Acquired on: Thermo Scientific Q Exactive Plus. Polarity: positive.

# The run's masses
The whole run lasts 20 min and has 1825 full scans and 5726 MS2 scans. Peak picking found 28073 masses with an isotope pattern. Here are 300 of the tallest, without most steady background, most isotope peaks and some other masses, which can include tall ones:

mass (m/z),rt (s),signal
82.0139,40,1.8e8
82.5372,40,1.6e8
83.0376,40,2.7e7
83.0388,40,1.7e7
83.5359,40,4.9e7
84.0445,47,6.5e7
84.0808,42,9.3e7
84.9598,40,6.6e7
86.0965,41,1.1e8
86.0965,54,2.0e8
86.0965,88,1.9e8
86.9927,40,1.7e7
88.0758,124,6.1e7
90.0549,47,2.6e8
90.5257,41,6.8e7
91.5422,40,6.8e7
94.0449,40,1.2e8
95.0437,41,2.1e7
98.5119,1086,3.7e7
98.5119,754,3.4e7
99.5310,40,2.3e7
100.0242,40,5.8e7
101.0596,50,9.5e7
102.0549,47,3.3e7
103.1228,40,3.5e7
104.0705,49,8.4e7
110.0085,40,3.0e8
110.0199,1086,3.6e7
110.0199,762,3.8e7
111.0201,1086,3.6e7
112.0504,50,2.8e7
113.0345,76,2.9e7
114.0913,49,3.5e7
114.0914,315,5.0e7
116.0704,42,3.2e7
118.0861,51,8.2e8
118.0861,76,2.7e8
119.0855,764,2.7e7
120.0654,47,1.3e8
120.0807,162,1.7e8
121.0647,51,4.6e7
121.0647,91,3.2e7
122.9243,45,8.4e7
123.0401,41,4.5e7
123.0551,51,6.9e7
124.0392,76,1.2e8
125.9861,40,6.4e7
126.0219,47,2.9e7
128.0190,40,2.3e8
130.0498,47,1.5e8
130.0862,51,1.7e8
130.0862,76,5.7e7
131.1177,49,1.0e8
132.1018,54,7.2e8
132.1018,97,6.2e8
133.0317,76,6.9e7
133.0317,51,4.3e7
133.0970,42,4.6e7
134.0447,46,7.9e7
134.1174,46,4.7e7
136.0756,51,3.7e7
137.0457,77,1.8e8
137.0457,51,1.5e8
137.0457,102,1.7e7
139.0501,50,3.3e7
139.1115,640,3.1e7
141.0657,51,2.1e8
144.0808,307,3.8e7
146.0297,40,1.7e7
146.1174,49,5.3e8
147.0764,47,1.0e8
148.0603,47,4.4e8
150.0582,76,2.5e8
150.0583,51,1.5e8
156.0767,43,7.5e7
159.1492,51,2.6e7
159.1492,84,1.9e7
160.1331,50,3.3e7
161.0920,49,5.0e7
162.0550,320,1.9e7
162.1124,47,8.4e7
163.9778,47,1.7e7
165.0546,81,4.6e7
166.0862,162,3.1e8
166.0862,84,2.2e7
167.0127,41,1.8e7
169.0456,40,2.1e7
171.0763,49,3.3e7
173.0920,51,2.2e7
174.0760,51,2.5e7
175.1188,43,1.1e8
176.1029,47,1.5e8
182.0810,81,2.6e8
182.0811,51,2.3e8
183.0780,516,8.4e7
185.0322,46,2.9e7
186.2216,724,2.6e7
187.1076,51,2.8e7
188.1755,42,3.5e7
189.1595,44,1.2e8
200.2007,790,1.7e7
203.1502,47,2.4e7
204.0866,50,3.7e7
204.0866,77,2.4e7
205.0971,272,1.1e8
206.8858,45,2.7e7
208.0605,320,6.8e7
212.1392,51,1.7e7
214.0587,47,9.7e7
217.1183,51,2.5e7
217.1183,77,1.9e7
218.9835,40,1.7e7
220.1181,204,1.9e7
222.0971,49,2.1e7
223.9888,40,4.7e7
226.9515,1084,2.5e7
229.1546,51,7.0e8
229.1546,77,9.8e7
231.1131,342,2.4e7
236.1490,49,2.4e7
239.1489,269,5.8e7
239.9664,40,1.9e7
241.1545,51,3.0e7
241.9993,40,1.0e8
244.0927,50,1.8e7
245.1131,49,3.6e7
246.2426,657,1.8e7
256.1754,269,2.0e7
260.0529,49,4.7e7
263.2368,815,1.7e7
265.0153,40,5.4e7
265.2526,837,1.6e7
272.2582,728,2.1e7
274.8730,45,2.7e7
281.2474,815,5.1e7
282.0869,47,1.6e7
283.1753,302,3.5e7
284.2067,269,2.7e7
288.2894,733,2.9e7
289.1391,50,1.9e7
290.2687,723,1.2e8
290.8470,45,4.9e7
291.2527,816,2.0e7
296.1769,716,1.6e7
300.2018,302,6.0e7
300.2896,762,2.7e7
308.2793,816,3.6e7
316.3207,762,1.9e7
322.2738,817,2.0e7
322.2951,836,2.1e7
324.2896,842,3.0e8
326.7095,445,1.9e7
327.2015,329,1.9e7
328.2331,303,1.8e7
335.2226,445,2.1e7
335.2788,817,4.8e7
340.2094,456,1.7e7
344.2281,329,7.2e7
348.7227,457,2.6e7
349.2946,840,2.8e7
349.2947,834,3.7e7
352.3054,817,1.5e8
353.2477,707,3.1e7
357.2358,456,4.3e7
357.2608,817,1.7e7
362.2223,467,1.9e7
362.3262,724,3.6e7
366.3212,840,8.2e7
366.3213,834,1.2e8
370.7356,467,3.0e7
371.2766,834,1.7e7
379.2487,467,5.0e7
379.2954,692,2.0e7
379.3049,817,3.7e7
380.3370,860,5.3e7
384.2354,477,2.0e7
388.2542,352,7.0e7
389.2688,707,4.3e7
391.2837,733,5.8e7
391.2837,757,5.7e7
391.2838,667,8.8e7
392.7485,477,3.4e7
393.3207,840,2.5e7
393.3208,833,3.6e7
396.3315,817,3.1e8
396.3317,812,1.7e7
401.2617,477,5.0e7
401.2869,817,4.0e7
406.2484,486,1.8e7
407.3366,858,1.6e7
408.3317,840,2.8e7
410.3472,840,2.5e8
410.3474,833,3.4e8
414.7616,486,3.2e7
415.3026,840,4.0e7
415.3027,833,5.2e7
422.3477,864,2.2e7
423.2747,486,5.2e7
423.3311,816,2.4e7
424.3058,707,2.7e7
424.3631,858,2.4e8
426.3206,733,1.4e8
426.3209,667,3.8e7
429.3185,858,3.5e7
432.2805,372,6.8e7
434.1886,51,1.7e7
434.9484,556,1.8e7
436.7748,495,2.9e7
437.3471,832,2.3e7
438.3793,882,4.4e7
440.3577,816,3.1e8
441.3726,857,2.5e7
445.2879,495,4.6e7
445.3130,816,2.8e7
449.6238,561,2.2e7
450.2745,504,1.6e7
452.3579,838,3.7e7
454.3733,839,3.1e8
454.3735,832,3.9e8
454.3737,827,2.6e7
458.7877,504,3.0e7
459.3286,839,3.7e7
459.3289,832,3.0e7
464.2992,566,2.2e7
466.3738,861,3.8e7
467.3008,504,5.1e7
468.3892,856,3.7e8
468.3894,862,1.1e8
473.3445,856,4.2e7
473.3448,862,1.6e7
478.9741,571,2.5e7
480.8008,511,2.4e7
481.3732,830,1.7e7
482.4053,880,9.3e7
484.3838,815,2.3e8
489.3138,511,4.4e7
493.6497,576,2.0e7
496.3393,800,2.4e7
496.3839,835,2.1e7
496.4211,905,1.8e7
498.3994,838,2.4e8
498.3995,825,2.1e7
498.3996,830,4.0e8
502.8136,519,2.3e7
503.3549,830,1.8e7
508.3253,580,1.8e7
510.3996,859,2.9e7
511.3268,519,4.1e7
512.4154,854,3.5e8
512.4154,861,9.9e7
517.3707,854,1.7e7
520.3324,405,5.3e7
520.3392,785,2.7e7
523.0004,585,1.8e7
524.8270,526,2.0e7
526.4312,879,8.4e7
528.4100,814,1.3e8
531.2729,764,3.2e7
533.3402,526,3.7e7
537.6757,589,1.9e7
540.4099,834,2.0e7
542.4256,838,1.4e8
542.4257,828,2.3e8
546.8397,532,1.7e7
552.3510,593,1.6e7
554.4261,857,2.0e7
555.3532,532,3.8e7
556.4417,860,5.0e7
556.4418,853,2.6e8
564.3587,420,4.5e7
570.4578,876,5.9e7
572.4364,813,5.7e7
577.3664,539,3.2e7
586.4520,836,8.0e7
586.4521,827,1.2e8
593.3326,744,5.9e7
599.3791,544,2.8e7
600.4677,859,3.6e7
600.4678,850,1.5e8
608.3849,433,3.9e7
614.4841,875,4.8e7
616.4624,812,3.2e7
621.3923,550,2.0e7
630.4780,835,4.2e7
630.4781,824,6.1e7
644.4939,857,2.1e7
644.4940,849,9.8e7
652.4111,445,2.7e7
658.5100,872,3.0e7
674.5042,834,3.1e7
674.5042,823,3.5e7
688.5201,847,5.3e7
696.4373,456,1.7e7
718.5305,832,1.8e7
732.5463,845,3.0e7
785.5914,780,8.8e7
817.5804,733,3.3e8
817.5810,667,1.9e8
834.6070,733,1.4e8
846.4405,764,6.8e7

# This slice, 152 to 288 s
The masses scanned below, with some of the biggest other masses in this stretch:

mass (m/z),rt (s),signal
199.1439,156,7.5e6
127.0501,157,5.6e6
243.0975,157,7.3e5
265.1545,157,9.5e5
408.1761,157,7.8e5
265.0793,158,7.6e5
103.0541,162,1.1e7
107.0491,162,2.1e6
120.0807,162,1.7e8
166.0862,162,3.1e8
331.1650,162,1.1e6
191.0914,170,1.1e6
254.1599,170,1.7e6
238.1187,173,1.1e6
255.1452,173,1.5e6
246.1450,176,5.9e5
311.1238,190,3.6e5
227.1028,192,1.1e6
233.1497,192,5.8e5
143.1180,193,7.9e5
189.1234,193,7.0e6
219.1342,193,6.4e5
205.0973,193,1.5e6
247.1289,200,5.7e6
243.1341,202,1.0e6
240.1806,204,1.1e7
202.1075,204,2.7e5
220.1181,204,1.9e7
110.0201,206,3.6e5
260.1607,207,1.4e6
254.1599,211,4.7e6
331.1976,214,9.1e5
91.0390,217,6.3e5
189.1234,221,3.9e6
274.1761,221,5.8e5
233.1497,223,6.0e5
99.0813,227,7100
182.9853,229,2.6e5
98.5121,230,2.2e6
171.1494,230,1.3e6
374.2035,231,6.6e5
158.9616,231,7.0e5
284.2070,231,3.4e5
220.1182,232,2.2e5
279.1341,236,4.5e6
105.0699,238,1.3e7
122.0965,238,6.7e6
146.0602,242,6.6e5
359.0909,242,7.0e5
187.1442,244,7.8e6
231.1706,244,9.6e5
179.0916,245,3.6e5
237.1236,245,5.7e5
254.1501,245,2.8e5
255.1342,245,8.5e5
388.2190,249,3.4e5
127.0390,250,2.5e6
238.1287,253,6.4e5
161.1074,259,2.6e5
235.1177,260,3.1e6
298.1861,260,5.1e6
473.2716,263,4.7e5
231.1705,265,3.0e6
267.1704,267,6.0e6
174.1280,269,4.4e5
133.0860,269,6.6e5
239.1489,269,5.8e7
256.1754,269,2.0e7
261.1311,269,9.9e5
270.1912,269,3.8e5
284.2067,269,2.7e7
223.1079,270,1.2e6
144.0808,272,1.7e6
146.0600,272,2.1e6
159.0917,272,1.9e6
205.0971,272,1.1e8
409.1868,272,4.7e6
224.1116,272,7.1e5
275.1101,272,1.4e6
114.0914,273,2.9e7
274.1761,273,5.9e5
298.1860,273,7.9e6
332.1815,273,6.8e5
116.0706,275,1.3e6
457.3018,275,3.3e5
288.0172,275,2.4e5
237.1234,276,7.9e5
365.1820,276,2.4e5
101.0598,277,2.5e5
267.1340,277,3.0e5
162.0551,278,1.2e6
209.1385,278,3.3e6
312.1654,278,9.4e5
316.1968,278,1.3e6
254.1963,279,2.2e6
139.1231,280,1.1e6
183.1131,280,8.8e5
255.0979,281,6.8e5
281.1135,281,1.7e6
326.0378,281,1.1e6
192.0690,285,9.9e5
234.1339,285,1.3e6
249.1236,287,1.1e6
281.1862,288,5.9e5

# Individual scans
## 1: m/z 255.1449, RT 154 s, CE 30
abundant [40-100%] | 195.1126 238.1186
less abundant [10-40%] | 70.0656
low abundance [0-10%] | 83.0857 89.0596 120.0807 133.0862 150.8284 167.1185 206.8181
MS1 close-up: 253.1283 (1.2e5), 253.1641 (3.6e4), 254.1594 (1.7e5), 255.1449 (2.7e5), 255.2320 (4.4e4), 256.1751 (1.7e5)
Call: Likely formula C11H18N4O3 ([M+H]+, ion C11H19N4O3+).
Ranked candidates for C11H18N4O3 [M+H]+:
  0.20 NC(=O)NCCCC1NC(=O)C2CCCN2C1=O (in silico)
  0.80 none of these
Peak assignments:
  238.1186: C11H16N3O3+ (NH3 lost)
  195.1126: C10H15N2O2+ (CH4N2O lost)
  167.1185: C9H15N2O+ (C2H4N2O2 lost)
  120.0807: C8H10N+
  83.0857: C6H11+
  70.0656: C4H8N+

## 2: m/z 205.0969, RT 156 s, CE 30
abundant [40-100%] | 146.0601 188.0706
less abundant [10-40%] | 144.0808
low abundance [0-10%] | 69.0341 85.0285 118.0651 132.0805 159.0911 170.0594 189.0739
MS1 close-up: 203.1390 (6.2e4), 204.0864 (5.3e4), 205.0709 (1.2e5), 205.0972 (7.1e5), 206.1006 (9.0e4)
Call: Level 2: Tryptophan | C11H12N2O2 | [M+H]+ | c1[nH]c2ccccc2c1CC(N)C(=O)O Alternative with the same formula: O=C(O)CNCc1c[nH]c2ccccc12.
Peak assignments:
  188.0706: C11H10NO2+ (NH3 lost)
  170.0594: C11H8NO+ (H2O + NH3 lost)
  159.0911: C10H11N2+ (CH2O2 lost)
  146.0601: C9H8NO+ (C2H5NO lost)
  144.0808: C10H10N+ (CH3NO2 lost)
  132.0805: C9H10N+ (C2H3NO2 lost)
  118.0651: C8H8N+ (C3H5NO2 lost)

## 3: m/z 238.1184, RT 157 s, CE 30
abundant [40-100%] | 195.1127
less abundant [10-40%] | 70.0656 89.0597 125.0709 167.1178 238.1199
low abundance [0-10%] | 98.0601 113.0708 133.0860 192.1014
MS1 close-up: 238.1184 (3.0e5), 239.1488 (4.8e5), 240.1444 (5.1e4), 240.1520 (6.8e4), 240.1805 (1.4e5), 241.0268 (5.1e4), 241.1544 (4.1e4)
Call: Comes out with scan 1, and the two masses fit one molecule, C11H18N4O3, as [M+H]+ there and [M+H-NH3]+ here. That would make the ion C11H16N3O3+.
Peak assignments:
  238.1199: C11H16N3O3+ precursor
  195.1127: C10H15N2O2+ (HNCO lost)
  167.1178: C9H15N2O+ (C2HNO2 lost)
  125.0709: C6H9N2O+
  98.0601: C5H8NO+
  70.0656: C4H8N+

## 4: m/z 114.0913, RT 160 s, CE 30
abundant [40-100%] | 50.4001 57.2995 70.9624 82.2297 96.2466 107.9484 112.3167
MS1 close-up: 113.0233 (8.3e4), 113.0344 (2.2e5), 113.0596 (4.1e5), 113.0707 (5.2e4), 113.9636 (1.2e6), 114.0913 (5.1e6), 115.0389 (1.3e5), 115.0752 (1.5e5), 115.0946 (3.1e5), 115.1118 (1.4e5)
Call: Ion formula C6H12NO+; adduct and structure open. Another ion of the same compound would help confirm this. Some main peaks are unassigned, so the spectrum may be mixed.

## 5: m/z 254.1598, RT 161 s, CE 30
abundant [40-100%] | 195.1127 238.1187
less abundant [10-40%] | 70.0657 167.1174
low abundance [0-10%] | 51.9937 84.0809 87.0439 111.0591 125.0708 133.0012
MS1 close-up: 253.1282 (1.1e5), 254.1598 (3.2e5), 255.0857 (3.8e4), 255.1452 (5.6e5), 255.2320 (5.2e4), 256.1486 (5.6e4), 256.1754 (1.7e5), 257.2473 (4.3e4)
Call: Best ion formula, uncertain: C10H24NO6+. This spectrum alone may not be enough to confirm it. Some main peaks are unassigned, so the spectrum may be mixed.

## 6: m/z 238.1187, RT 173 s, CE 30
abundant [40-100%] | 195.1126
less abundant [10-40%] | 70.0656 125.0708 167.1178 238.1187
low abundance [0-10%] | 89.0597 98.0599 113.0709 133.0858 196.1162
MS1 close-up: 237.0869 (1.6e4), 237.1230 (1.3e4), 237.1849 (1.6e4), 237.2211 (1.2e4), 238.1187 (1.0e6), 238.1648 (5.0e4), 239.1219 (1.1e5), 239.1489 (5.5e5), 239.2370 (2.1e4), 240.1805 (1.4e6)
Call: This mass peaks at the same time as that of scan 1, and the two masses fit one molecule, C11H18N4O3, as [M+H]+ there and [M+H-NH3]+ here. So this ion is probably C11H16N3O3+.
Peak assignments:
  238.1187: C11H16N3O3+ precursor
  195.1126: C10H15N2O2+ (HNCO lost)
  167.1178: C9H15N2O+ (C2HNO2 lost)
  125.0708: C6H9N2O+
  98.0599: C5H8NO+
  70.0656: C4H8N+

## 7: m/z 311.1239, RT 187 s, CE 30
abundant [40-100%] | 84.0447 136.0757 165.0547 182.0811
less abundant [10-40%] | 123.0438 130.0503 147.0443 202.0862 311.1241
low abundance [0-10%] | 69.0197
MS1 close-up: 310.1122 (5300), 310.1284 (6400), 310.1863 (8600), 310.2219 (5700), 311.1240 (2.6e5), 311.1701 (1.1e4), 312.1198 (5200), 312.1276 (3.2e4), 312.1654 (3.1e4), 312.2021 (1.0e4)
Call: Level 2: Glutamyltyrosine | C14H18N2O6 | [M+H]+ | NC(CCC(O)=NC(Cc1ccc(O)cc1)C(=O)O)C(=O)O.
Peak assignments:
  311.1241: C14H19N2O6+ precursor
  202.0862: C12H12NO2+
  182.0811: C9H12NO3+
  165.0547: C9H9O3+ from *C(Cc1ccc(O)cc1)C(=O)O
  147.0443: C9H7O2+
  136.0757: C8H10NO+ tyrosine immonium
  130.0503: C5H8NO3+
  123.0438: C7H7O2+
  84.0447: C4H6NO+

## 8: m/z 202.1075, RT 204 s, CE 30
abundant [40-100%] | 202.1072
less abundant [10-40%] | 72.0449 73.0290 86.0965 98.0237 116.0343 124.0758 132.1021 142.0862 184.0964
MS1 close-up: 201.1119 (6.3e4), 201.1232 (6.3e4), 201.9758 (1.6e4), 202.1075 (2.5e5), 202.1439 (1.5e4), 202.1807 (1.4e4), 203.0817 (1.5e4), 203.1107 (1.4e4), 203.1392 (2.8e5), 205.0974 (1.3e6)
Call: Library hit: pantothenic acid; C9H17NO5; [M+H-H2O]+; O=C(O)CCNC(=O)C(O)C(C)(C)CO.
Peak assignments:
  202.1072: C9H16NO4+ precursor
  184.0964: C9H14NO3+ (H2O lost)
  142.0862: C7H12NO2+ (C2H4O2 lost)
  132.1021: C6H14NO2+ (C3H2O2 lost)
  124.0758: C7H10NO+ (C2H6O3 lost)
  116.0343: C4H6NO3+ from *C(=O)NCCC(=O)O
  98.0237: C4H4NO2+
  86.0965: C5H12N+
  73.0290: C3H5O2+
  72.0449: C3H6NO+

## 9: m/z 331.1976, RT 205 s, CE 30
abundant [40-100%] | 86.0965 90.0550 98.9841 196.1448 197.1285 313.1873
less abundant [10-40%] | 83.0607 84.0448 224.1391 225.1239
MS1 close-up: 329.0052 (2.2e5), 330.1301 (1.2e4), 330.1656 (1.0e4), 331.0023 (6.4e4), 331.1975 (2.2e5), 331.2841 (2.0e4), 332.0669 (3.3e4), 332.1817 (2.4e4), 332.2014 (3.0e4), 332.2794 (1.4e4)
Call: Likely formula C14H26N4O5 ([M+H]+, ion C14H27N4O5+).
Ranked candidates for C14H26N4O5 [M+H]+:
  0.19 Gln-Leu-Ala, CC(C)CC(NC(=O)C(N)CCC(N)=O)C(=O)NC(C)C(=O)O
  0.81 none of these
Peak assignments:
  313.1873: C14H25N4O4+ (H2O lost)
  225.1239: C11H17N2O3+
  224.1391: C11H18N3O2+
  197.1285: C10H17N2O2+
  196.1448: C10H18N3O+
  90.0550: C3H8NO2+
  86.0965: C5H12N+
  84.0448: C4H6NO+
  83.0607: C4H7N2+

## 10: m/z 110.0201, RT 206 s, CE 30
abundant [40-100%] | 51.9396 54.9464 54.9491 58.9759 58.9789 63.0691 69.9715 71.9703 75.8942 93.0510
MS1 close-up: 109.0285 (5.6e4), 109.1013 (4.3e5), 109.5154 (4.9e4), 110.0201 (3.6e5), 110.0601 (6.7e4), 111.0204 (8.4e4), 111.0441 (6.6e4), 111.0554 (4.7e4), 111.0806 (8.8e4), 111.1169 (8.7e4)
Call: Reads as inorganic or metal-containing ion.

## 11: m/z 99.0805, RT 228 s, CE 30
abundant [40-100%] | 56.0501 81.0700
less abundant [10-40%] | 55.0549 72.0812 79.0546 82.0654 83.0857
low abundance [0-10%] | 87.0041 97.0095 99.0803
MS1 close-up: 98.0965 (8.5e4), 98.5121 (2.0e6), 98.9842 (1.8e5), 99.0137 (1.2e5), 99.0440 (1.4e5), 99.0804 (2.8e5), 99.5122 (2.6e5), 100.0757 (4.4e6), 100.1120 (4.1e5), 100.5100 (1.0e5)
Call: Likely formula C6H10O ([M+H]+, ion C6H11O+). The spectrum may be mixed.

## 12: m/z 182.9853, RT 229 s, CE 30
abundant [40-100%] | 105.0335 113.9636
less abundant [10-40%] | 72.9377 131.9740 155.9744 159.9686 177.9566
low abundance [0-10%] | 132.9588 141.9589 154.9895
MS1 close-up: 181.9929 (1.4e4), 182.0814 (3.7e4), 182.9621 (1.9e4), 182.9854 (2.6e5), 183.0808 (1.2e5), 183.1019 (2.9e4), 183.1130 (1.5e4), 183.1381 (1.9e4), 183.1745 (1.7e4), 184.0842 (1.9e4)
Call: Reads as inorganic or metal-containing ion.

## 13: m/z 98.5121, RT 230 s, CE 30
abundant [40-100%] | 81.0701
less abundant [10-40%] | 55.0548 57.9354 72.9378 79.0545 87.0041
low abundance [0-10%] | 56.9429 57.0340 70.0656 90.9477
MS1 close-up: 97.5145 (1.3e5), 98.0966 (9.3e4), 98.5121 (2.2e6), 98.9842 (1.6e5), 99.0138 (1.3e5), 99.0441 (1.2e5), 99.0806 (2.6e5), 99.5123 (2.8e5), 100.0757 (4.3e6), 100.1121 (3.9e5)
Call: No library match. No confident formula.

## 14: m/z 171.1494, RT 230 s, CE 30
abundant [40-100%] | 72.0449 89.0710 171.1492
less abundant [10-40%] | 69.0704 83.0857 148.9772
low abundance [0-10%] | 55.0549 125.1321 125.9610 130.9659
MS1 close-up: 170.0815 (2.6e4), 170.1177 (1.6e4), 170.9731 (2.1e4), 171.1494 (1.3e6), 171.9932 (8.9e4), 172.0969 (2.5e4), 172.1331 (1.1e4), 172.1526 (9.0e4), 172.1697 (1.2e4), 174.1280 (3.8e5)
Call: Likely formula C9H18N2O ([M+H]+, ion C9H19N2O+).
Ranked candidates for C9H18N2O [M+H]+:
  0.28 3-Cyclohexyl-1,1-dimethylurea, CN(C)C(=O)NC1CCCCC1
  0.72 none of these
Peak assignments:
  171.1492: C9H19N2O+ precursor
  89.0710: C3H9N2O+ (C6H10 lost)
  83.0857: C6H11+ (C3H8N2O lost)
  72.0449: C3H6NO+ (C6H13N lost)
  69.0704: C5H9+
  55.0549: C4H7+

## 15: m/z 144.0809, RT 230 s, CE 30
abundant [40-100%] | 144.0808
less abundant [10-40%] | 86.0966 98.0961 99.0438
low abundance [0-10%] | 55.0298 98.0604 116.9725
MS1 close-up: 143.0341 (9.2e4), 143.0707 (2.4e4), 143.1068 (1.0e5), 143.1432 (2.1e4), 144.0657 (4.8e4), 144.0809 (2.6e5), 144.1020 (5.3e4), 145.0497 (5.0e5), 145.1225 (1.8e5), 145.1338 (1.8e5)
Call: Best ion formula, uncertain: C10H10N+. This scan alone may not settle the call.

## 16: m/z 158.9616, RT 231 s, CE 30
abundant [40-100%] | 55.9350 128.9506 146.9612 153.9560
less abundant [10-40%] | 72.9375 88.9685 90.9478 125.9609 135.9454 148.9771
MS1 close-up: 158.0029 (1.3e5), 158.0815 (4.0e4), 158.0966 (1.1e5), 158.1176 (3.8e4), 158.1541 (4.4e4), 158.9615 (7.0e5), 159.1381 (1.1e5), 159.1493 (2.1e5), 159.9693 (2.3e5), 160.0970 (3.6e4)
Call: Reads as salt cluster ion.

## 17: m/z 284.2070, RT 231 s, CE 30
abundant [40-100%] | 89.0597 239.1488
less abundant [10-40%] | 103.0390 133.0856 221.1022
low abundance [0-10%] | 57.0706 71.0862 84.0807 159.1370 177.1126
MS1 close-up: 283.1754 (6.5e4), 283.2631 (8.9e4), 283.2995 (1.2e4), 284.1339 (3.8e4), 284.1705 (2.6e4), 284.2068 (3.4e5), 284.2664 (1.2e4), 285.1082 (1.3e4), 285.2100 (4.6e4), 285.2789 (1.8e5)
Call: Tentatively 3,6,9,12,15-Pentaoxaheptadecan-1-ol, CCOCCOCCOCCOCCOCCO (C12H26O6, [M+NH4]+).
Ranked candidates for C12H26O6 [M+NH4]+:
  0.52 3,6,9,12,15-Pentaoxaheptadecan-1-ol, CCOCCOCCOCCOCCOCCO
  0.48 none of these
Peak assignments:
  239.1488: C10H23O6+ (C2H7N lost)
  159.1370: C9H19O2+
  103.0390: C4H7O3+
  89.0597: C4H9O2+
  71.0862: C5H11+
  57.0706: C4H9+

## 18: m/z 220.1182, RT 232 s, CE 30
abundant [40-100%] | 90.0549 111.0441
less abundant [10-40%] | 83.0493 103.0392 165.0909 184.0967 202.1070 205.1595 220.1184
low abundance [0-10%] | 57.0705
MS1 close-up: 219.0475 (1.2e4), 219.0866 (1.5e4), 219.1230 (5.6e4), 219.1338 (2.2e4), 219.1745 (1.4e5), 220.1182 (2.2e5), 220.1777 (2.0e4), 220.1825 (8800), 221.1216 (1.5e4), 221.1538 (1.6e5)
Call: [M+H]+ of C9H17NO5, probably pantothenic acid, CC(C)(CO)C(O)C(=O)NCCC(=O)O.
Ranked candidates for C9H17NO5 [M+H]+:
  0.77 pantothenic acid, CC(C)(CO)C(O)C(=O)NCCC(=O)O
  0.23 none of these
Peak assignments:
  220.1184: C9H18NO5+ precursor
  202.1070: C9H16NO4+ (H2O lost)
  184.0967: C9H14NO3+ (2 H2O lost)
  111.0441: C6H7O2+
  103.0392: C4H7O3+
  90.0549: C3H8NO2+
  83.0493: C5H7O+
  57.0705: C4H9+

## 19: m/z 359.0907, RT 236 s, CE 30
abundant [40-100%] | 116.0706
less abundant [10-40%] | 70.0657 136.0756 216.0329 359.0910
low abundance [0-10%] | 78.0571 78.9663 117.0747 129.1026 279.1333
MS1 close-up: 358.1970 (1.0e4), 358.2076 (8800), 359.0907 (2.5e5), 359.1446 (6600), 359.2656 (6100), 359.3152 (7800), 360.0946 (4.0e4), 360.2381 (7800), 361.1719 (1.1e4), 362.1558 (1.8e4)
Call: Likely formula C14H18N2O7S ([M+H]+, ion C14H19N2O7S+). Class: Carboxylic acids and derivatives.
Ranked candidates for C14H18N2O7S [M+H]+:
  0.21 NC(Cc1ccc(OS(=O)(=O)O)cc1)C(=O)N1CCCC1C(=O)O (in silico)
  0.79 none of these
Peak assignments:
  359.0910: C14H19N2O7S+ precursor
  216.0329: C8H10NO4S+
  136.0756: C8H10NO+
  116.0706: C5H10NO2+
  70.0657: C4H8N+

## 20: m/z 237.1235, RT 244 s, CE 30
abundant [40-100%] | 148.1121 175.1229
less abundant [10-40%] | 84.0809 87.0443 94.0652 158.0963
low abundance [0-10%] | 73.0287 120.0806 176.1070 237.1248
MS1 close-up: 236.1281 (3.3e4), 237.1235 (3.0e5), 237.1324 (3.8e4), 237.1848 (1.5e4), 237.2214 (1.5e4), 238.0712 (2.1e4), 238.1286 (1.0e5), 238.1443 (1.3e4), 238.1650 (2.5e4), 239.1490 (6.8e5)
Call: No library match. No confident formula. Low-mass fragments fit 158.0963 C11H12N+, 148.1121 C10H14N+, 94.0652 C6H8N+, 87.0443 C4H7O2+, 84.0809 C5H10N+. Possible markers: 84.0809 (lysine or pipecolate immonium).

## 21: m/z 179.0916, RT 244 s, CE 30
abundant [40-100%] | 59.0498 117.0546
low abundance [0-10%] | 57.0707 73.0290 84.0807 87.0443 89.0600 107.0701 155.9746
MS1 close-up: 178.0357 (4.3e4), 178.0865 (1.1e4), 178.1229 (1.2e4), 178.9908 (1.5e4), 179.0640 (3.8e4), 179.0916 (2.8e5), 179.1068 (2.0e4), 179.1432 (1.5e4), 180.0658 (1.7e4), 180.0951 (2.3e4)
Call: Likely formula C7H14O5 ([M+H]+, ion C7H15O5+).
Ranked candidates for C7H14O5 [M+H]+:
  0.07 2-(2-hydroxyethoxy)ethyl 2-methoxyacetate, COCC(=O)OCCOCCO
  0.06 methyl 2-[2-(2-hydroxyethoxy)ethoxy]acetate, COC(=O)COCCOCCO
  0.87 none of these
Peak assignments:
  117.0546: C5H9O3+ (C2H6O2 lost)
  107.0701: C4H11O3+ (C3H4O2 lost)
  89.0600: C4H9O2+ (C3H6O3 lost)
  87.0443: C4H7O2+ (C3H8O3 lost)
  73.0290: C3H5O2+
  59.0498: C3H7O+
  57.0707: C4H9+

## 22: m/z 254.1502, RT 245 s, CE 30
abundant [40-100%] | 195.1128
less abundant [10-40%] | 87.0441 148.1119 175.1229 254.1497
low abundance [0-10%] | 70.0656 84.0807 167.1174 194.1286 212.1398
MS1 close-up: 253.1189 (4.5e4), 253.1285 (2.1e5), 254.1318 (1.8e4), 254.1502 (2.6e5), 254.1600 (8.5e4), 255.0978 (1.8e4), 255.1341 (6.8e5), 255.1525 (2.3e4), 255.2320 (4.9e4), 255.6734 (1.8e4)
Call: Best ion formula, uncertain: C12H20N3O3+.
Peak assignments:
  254.1497: C12H20N3O3+ precursor
  212.1398: C10H18N3O2+ (C2H2O lost)
  195.1128: C10H15N2O2+ (C2H5NO lost)
  194.1286: C10H16N3O+ (C2H4O2 lost)
  175.1229: C11H15N2+ (CH5NO3 lost)
  167.1174: C9H15N2O+ (C3H5NO2 lost)
  148.1119: C10H14N+
  87.0441: C4H7O2+
  84.0807: C5H10N+
  70.0656: C4H8N+

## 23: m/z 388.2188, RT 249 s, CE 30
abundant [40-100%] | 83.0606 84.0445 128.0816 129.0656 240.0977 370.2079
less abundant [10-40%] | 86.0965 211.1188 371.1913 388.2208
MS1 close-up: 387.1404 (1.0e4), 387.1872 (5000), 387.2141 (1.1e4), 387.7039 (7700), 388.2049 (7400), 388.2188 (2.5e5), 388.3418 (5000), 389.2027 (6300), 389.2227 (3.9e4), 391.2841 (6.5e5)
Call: Likely formula C16H29N5O6 ([M+H]+, ion C16H30N5O6+).
Ranked candidates for C16H29N5O6 [M+H]+:
  0.28 Gln-Gln-Leu, CC(C)CC(NC(=O)C(CCC(N)=O)NC(=O)C(N)CCC(N)=O)C(=O)O
  0.15 Gln-Gln-Ile, CCC(C)C(NC(=O)C(CCC(N)=O)NC(=O)C(N)CCC(N)=O)C(=O)O
  0.57 none of these
Peak assignments:
  388.2208: C16H30N5O6+ precursor
  371.1913: C16H27N4O6+ (NH3 lost)
  370.2079: C16H28N5O5+ (H2O lost)
  240.0977: C10H14N3O4+
  211.1188: C9H15N4O2+
  129.0656: C5H9N2O2+
  128.0816: C5H10N3O+
  86.0965: C5H12N+
  84.0445: C4H6NO+
  83.0606: C4H7N2+

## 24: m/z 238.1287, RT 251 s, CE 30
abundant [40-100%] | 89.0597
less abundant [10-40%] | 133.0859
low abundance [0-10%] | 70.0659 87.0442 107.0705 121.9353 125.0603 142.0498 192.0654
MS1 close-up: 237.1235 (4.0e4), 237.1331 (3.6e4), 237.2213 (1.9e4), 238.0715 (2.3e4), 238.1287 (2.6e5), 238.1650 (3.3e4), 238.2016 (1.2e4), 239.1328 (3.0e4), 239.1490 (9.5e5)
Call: Best ion formula, uncertain: C9H20NO6+.
Peak assignments:
  107.0705: C4H11O3+
  89.0597: C4H9O2+
  87.0442: C4H7O2+

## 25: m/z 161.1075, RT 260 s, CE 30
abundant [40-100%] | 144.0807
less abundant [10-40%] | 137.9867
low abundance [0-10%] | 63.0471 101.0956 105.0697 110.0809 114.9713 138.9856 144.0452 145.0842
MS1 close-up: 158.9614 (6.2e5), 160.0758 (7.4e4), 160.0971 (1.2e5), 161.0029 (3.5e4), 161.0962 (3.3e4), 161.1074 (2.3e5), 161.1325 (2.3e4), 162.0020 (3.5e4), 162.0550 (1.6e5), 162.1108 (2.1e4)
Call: Likely formula C10H12N2 ([M+H]+, ion C10H13N2+).
Ranked candidates for C10H12N2 [M+H]+:
  0.30 Tryptamine, NCCc1c[nH]c2ccccc12
  0.70 none of these
Peak assignments:
  144.0807: C10H10N+ (NH3 lost)

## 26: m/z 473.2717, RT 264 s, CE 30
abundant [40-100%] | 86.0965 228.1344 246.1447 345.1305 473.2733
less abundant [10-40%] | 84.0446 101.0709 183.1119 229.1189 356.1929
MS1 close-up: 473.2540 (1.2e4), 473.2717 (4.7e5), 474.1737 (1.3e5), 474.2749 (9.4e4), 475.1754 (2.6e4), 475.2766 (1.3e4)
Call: Best ion formula, uncertain: C20H37N6O7+.
Peak assignments:
  473.2733: C20H37N6O7+ precursor
  356.1929: C15H26N5O5+
  246.1447: C10H20N3O4+
  228.1344: C10H18N3O3+
  101.0709: C4H9N2O+
  86.0965: C5H12N+
  84.0446: C4H6NO+

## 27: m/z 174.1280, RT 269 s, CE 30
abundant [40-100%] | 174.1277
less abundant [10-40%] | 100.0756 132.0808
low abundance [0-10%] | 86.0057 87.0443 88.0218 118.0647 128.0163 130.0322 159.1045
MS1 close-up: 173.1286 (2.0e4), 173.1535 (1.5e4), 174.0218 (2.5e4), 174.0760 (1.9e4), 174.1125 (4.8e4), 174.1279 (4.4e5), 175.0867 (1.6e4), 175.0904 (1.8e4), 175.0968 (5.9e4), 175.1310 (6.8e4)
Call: Ion formula C12H16N+; adduct and structure open.

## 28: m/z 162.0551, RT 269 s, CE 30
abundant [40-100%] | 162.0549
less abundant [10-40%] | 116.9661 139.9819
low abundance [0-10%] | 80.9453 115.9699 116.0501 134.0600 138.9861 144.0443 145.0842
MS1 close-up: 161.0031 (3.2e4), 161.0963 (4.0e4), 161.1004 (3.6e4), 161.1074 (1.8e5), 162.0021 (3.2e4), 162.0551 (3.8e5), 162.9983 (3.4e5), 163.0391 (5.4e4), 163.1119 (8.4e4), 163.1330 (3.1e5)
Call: Ion formula C9H8NO2+; adduct and structure open. May be an in-source fragment.

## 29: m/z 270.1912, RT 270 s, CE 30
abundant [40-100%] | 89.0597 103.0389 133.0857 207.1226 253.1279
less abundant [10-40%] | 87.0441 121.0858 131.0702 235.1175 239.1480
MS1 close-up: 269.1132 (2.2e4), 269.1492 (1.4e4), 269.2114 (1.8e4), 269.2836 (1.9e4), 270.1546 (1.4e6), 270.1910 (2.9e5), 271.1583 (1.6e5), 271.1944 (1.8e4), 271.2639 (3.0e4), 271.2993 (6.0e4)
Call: Best ion formula, uncertain: C12H24N5O2+. This scan alone may not settle the call. The spectrum may be mixed.

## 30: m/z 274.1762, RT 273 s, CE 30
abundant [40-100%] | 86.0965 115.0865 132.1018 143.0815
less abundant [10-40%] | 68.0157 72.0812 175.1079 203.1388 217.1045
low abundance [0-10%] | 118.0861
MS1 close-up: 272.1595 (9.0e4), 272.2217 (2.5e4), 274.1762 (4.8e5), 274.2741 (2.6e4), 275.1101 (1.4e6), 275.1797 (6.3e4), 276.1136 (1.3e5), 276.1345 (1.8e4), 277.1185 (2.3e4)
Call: Likely formula C12H23N3O4 ([M+H]+, ion C12H24N3O4+).
Peak assignments:
  203.1388: C9H19N2O3+ (C3H5NO lost)
  175.1079: C7H15N2O3+ (C5H9NO lost)
  143.0815: C6H11N2O2+
  132.1018: C6H14NO2+
  118.0861: C5H12NO2+
  115.0865: C5H11N2O+
  86.0965: C5H12N+
  72.0812: C4H10N+

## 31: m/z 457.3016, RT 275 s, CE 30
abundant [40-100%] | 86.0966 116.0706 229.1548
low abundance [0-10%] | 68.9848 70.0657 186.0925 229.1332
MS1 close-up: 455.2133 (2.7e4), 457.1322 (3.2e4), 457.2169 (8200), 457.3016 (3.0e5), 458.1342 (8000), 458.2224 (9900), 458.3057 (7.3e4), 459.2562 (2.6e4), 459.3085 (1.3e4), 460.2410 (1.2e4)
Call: Ion formula C22H41N4O6+; adduct and structure open. Class: Carboxylic acids and derivatives.
Peak assignments:
  229.1548: C11H21N2O3+
  229.1332: C14H17N2O+
  116.0706: C5H10NO2+
  86.0966: C5H12N+
  70.0657: C4H8N+

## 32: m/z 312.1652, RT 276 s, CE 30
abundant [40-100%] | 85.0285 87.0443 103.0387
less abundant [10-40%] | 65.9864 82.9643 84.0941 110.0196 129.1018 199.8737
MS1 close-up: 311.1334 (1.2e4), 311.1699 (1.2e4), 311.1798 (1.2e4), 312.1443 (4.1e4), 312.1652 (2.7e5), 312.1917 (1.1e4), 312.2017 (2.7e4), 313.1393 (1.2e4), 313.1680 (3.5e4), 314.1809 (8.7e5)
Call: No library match. Formula candidates: C12H26NO8+, score 0.55. Assuming C12H26NO8+: assigned ions: 103.0387 C4H7O3+, 87.0443 C4H7O2+, 85.0285 C4H5O2+.

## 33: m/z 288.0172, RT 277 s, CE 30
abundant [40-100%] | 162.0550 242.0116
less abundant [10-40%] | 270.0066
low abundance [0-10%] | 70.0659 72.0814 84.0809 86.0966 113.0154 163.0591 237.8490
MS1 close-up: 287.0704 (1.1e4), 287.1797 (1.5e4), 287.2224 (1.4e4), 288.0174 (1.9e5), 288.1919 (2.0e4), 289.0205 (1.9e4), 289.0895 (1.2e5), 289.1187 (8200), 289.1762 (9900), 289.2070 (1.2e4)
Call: Likely formula C10H9NO7S ([M+H]+, ion C10H10NO7S+).
Ranked candidates for C10H9NO7S [M+H]+:
  0.14 O=C(O)CC1C(=O)Nc2ccc(OS(=O)(=O)O)cc21 (in silico)
  0.86 none of these
Peak assignments:
  270.0066: C10H8NO6S+ (H2O lost)
  242.0116: C9H8NO5S+ (CH2O2 lost)
  162.0550: C9H8NO2+

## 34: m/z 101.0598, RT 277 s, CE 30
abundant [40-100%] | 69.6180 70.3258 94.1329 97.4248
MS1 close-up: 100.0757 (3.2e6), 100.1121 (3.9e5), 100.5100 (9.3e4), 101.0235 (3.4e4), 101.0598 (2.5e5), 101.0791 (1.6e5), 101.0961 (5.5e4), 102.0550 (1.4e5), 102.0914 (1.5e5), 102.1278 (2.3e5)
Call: Best ion formula, uncertain: C5H9O2+. This scan alone may not settle the call. Some main peaks are unassigned, so the spectrum may be mixed. The spectrum may be mixed.

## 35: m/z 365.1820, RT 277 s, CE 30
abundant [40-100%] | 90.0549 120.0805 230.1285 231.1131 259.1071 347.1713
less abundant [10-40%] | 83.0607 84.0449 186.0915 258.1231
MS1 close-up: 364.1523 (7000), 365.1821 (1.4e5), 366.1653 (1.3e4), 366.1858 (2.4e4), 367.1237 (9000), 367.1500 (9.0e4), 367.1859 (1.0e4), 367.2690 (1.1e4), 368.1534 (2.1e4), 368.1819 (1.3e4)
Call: [M+H]+ of C17H24N4O5; a weak lead is Gln-Phe-Ala, CC(NC(=O)C(Cc1ccccc1)NC(=O)C(N)CCC(N)=O)C(=O)O or something close to it.
Ranked candidates for C17H24N4O5 [M+H]+:
  0.26 Gln-Phe-Ala, CC(NC(=O)C(Cc1ccccc1)NC(=O)C(N)CCC(N)=O)C(=O)O
  0.74 none of these
Peak assignments:
  347.1713: C17H23N4O4+ (H2O lost)
  259.1071: C14H15N2O3+
  258.1231: C14H16N3O2+
  231.1131: C13H15N2O2+
  230.1285: C13H16N3O+
  186.0915: C12H12NO+
  120.0805: C8H10N+
  90.0549: C3H8NO2+
  84.0449: C4H6NO+
  83.0607: C4H7N2+

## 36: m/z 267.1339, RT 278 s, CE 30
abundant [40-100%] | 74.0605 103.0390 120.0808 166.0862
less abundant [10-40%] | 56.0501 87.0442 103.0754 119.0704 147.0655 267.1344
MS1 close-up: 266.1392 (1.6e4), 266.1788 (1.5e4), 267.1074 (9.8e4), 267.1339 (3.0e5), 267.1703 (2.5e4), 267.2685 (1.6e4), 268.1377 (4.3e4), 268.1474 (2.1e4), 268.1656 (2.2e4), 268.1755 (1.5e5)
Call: [M+H]+ of C13H18N2O4; a weak lead is H-Thr-Phe-OH, CC(O)C(N)C(=O)NC(Cc1ccccc1)C(=O)O or something close to it.
Peak assignments:
  267.1344: C13H19N2O4+ precursor
  166.0862: C9H12NO2+
  147.0655: C6H11O4+
  120.0808: C8H10N+
  119.0704: C5H11O3+
  103.0754: C5H11O2+
  103.0390: C4H7O3+
  87.0442: C4H7O2+
  74.0605: C3H8NO+
  56.0501: C3H6N+

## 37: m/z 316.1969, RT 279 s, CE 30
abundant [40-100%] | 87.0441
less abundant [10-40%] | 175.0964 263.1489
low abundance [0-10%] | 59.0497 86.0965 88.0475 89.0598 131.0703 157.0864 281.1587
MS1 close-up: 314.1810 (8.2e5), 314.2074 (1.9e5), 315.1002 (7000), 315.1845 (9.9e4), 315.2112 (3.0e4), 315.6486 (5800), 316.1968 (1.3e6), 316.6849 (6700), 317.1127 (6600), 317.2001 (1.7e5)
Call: Best ion formula, uncertain: C12H30NO8+.
Peak assignments:
  263.1489: C12H23O6+ (2 H2O + NH3 lost)
  131.0703: C6H11O3+
  89.0598: C4H9O2+
  87.0441: C4H7O2+

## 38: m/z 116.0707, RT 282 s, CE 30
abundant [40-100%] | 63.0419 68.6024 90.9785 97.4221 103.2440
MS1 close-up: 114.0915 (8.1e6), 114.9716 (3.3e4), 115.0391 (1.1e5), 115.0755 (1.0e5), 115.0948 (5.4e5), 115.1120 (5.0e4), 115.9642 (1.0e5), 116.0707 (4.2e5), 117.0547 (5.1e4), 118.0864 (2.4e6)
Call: Best ion formula, uncertain: C5H10NO2+. This scan alone may not settle the call. Some main peaks are unassigned, so the spectrum may be mixed.

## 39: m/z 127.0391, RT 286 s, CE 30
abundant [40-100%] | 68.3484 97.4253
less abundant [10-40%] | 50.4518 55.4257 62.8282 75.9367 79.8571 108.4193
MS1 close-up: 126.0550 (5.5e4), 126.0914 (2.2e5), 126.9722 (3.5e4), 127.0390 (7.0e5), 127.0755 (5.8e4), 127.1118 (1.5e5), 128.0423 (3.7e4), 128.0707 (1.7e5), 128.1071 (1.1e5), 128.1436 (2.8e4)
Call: Best ion formula, uncertain: C6H7O3+. Another ion of the same compound would help confirm this. Some main peaks are unassigned, so the spectrum may be mixed.

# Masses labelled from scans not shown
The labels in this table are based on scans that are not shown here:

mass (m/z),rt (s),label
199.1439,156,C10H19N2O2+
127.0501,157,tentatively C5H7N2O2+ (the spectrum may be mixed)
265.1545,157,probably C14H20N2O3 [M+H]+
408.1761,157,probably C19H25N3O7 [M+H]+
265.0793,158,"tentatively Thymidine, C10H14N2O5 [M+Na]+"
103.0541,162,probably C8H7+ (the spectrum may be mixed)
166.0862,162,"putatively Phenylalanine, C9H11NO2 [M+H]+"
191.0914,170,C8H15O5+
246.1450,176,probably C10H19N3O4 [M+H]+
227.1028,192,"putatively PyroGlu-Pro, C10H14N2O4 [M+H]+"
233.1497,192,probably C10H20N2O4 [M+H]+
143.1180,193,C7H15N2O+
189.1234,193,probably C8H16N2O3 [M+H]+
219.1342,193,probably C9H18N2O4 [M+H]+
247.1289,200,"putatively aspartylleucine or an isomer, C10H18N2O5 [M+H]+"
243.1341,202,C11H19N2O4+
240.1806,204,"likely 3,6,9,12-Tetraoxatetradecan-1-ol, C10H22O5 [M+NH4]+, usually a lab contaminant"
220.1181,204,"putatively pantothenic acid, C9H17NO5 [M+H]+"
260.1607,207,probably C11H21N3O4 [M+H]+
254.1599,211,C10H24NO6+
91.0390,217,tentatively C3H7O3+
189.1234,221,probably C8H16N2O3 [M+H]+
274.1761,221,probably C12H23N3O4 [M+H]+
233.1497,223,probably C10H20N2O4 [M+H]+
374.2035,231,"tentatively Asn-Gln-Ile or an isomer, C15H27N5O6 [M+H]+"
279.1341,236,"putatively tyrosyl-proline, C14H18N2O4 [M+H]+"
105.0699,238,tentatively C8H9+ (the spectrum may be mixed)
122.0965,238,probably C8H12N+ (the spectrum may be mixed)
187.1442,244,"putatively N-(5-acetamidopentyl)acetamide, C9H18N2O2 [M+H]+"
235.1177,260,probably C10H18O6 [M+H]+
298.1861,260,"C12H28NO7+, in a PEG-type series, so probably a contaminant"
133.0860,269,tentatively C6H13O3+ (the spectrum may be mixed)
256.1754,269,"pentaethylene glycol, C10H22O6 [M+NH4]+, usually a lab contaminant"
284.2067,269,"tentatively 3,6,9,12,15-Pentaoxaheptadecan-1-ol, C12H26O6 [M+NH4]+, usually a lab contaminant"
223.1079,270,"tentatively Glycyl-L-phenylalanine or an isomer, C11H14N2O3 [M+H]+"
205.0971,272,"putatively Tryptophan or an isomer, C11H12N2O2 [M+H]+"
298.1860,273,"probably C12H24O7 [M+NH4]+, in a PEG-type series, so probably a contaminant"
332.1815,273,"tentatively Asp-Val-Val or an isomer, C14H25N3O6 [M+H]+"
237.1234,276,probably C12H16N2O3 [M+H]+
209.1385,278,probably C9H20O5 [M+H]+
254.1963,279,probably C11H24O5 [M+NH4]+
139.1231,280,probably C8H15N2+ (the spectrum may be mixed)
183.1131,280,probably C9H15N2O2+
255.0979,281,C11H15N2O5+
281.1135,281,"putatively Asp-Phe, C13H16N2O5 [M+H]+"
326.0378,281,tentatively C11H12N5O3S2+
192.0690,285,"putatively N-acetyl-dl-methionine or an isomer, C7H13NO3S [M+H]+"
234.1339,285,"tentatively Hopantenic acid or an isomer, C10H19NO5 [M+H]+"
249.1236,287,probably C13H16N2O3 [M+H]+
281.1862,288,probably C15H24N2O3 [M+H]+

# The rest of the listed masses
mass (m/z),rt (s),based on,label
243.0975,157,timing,probably [M+H]+ of the molecule that gives 265.0793 (tentatively Thymidine)
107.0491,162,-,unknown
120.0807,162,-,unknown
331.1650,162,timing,probably [2M+H]+ of the molecule that gives 166.0862 (putatively Phenylalanine)
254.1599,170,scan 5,tentatively C10H24NO6+ (the spectrum may be mixed)
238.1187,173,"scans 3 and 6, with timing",probably [M+H-NH3]+ of the molecule that gives 255.1452 (C11H18N4O3)
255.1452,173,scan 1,probably C11H18N4O3 [M+H]+
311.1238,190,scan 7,"putatively Glutamyltyrosine, C14H18N2O6 [M+H]+"
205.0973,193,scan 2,"putatively Tryptophan or an isomer, C11H12N2O2 [M+H]+"
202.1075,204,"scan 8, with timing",probably [M+H-H2O]+ of the molecule that gives 220.1181 (putatively pantothenic acid)
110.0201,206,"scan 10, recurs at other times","probably an inorganic or metal-containing ion (perhaps background, or a peak's tail)"
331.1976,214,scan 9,probably C14H26N4O5 [M+H]+
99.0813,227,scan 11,probably C6H10O [M+H]+ (the spectrum may be mixed)
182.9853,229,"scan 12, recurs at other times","probably an inorganic or metal-containing ion (perhaps background, or a peak's tail)"
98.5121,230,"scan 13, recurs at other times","unknown (perhaps background, or a peak's tail)"
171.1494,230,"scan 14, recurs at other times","probably C9H18N2O [M+H]+ (perhaps background, or a peak's tail)"
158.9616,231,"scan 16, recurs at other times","probably a salt cluster ion (perhaps background, or a peak's tail)"
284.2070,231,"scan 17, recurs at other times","tentatively 3,6,9,12,15-Pentaoxaheptadecan-1-ol, C12H26O6 [M+NH4]+, usually a lab contaminant (perhaps background, or a peak's tail)"
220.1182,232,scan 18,"likely pantothenic acid, C9H17NO5 [M+H]+"
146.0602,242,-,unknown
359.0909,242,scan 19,probably C14H18N2O7S [M+H]+
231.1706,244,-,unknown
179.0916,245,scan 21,probably C7H14O5 [M+H]+
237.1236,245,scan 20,unknown
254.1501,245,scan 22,tentatively C12H20N3O3+
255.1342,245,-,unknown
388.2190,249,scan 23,probably C16H29N5O6 [M+H]+
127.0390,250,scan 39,tentatively C6H7O3+ (the spectrum may be mixed)
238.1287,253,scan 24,tentatively C9H20NO6+
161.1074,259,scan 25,probably C10H12N2 [M+H]+
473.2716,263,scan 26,tentatively C20H37N6O7+
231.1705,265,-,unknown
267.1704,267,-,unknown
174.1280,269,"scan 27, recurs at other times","probably C12H16N+ (perhaps background, or a peak's tail)"
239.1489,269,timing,"probably [M+H]+ of the molecule that gives 256.1754 (pentaethylene glycol), usually a lab contaminant"
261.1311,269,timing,"probably [M+Na]+ of the molecule that gives 256.1754 (pentaethylene glycol), usually a lab contaminant"
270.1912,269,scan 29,tentatively C12H24N5O2+ (the spectrum may be mixed)
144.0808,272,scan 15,tentatively C10H10N+
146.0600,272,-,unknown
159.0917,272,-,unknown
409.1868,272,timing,probably [2M+H]+ of the molecule that gives 205.0971 (putatively Tryptophan or an isomer)
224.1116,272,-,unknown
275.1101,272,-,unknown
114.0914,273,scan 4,probably C6H12NO+ (the spectrum may be mixed)
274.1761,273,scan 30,probably C12H23N3O4 [M+H]+
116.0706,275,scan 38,tentatively C5H10NO2+ (the spectrum may be mixed)
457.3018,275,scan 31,C22H41N4O6+
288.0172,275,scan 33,probably C10H9NO7S [M+H]+
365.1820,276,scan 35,"tentatively Gln-Phe-Ala or an isomer, C17H24N4O5 [M+H]+"
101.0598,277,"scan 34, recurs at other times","tentatively C5H9O2+ (the spectrum may be mixed) (perhaps background, or a peak's tail)"
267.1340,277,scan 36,"tentatively H-Thr-Phe-OH or an isomer, C13H18N2O4 [M+H]+"
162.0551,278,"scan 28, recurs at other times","probably C9H8NO2+ (perhaps background, or a peak's tail)"
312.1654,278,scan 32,unknown
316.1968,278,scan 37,tentatively C12H30NO8+

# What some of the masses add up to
- At 158 s, 2 masses probably come from one molecule, tentatively Thymidine (C10H14N2O5): 265.0793 [M+Na]+ and 243.0975 [M+H]+.
- At 162 s, 2 masses probably come from one molecule, putatively Phenylalanine (C9H11NO2): 166.0862 [M+H]+ and 331.1650 [2M+H]+.
- At 173 s, 2 masses probably come from one molecule, C11H18N4O3: 255.1452 [M+H]+ and 238.1187 [M+H-NH3]+.
- At 204 s, 2 masses probably come from one molecule, putatively pantothenic acid (C9H17NO5): 220.1181 [M+H]+ and 202.1075 [M+H-H2O]+.
- At 269 s, 3 masses probably come from one molecule, pentaethylene glycol (C10H22O6), usually a lab contaminant: 256.1754 [M+NH4]+, 239.1489 [M+H]+ and 261.1311 [M+Na]+.
- At 272 s, 2 masses probably come from one molecule, putatively Tryptophan or an isomer (C11H12N2O2): 205.0971 [M+H]+ and 409.1868 [2M+H]+.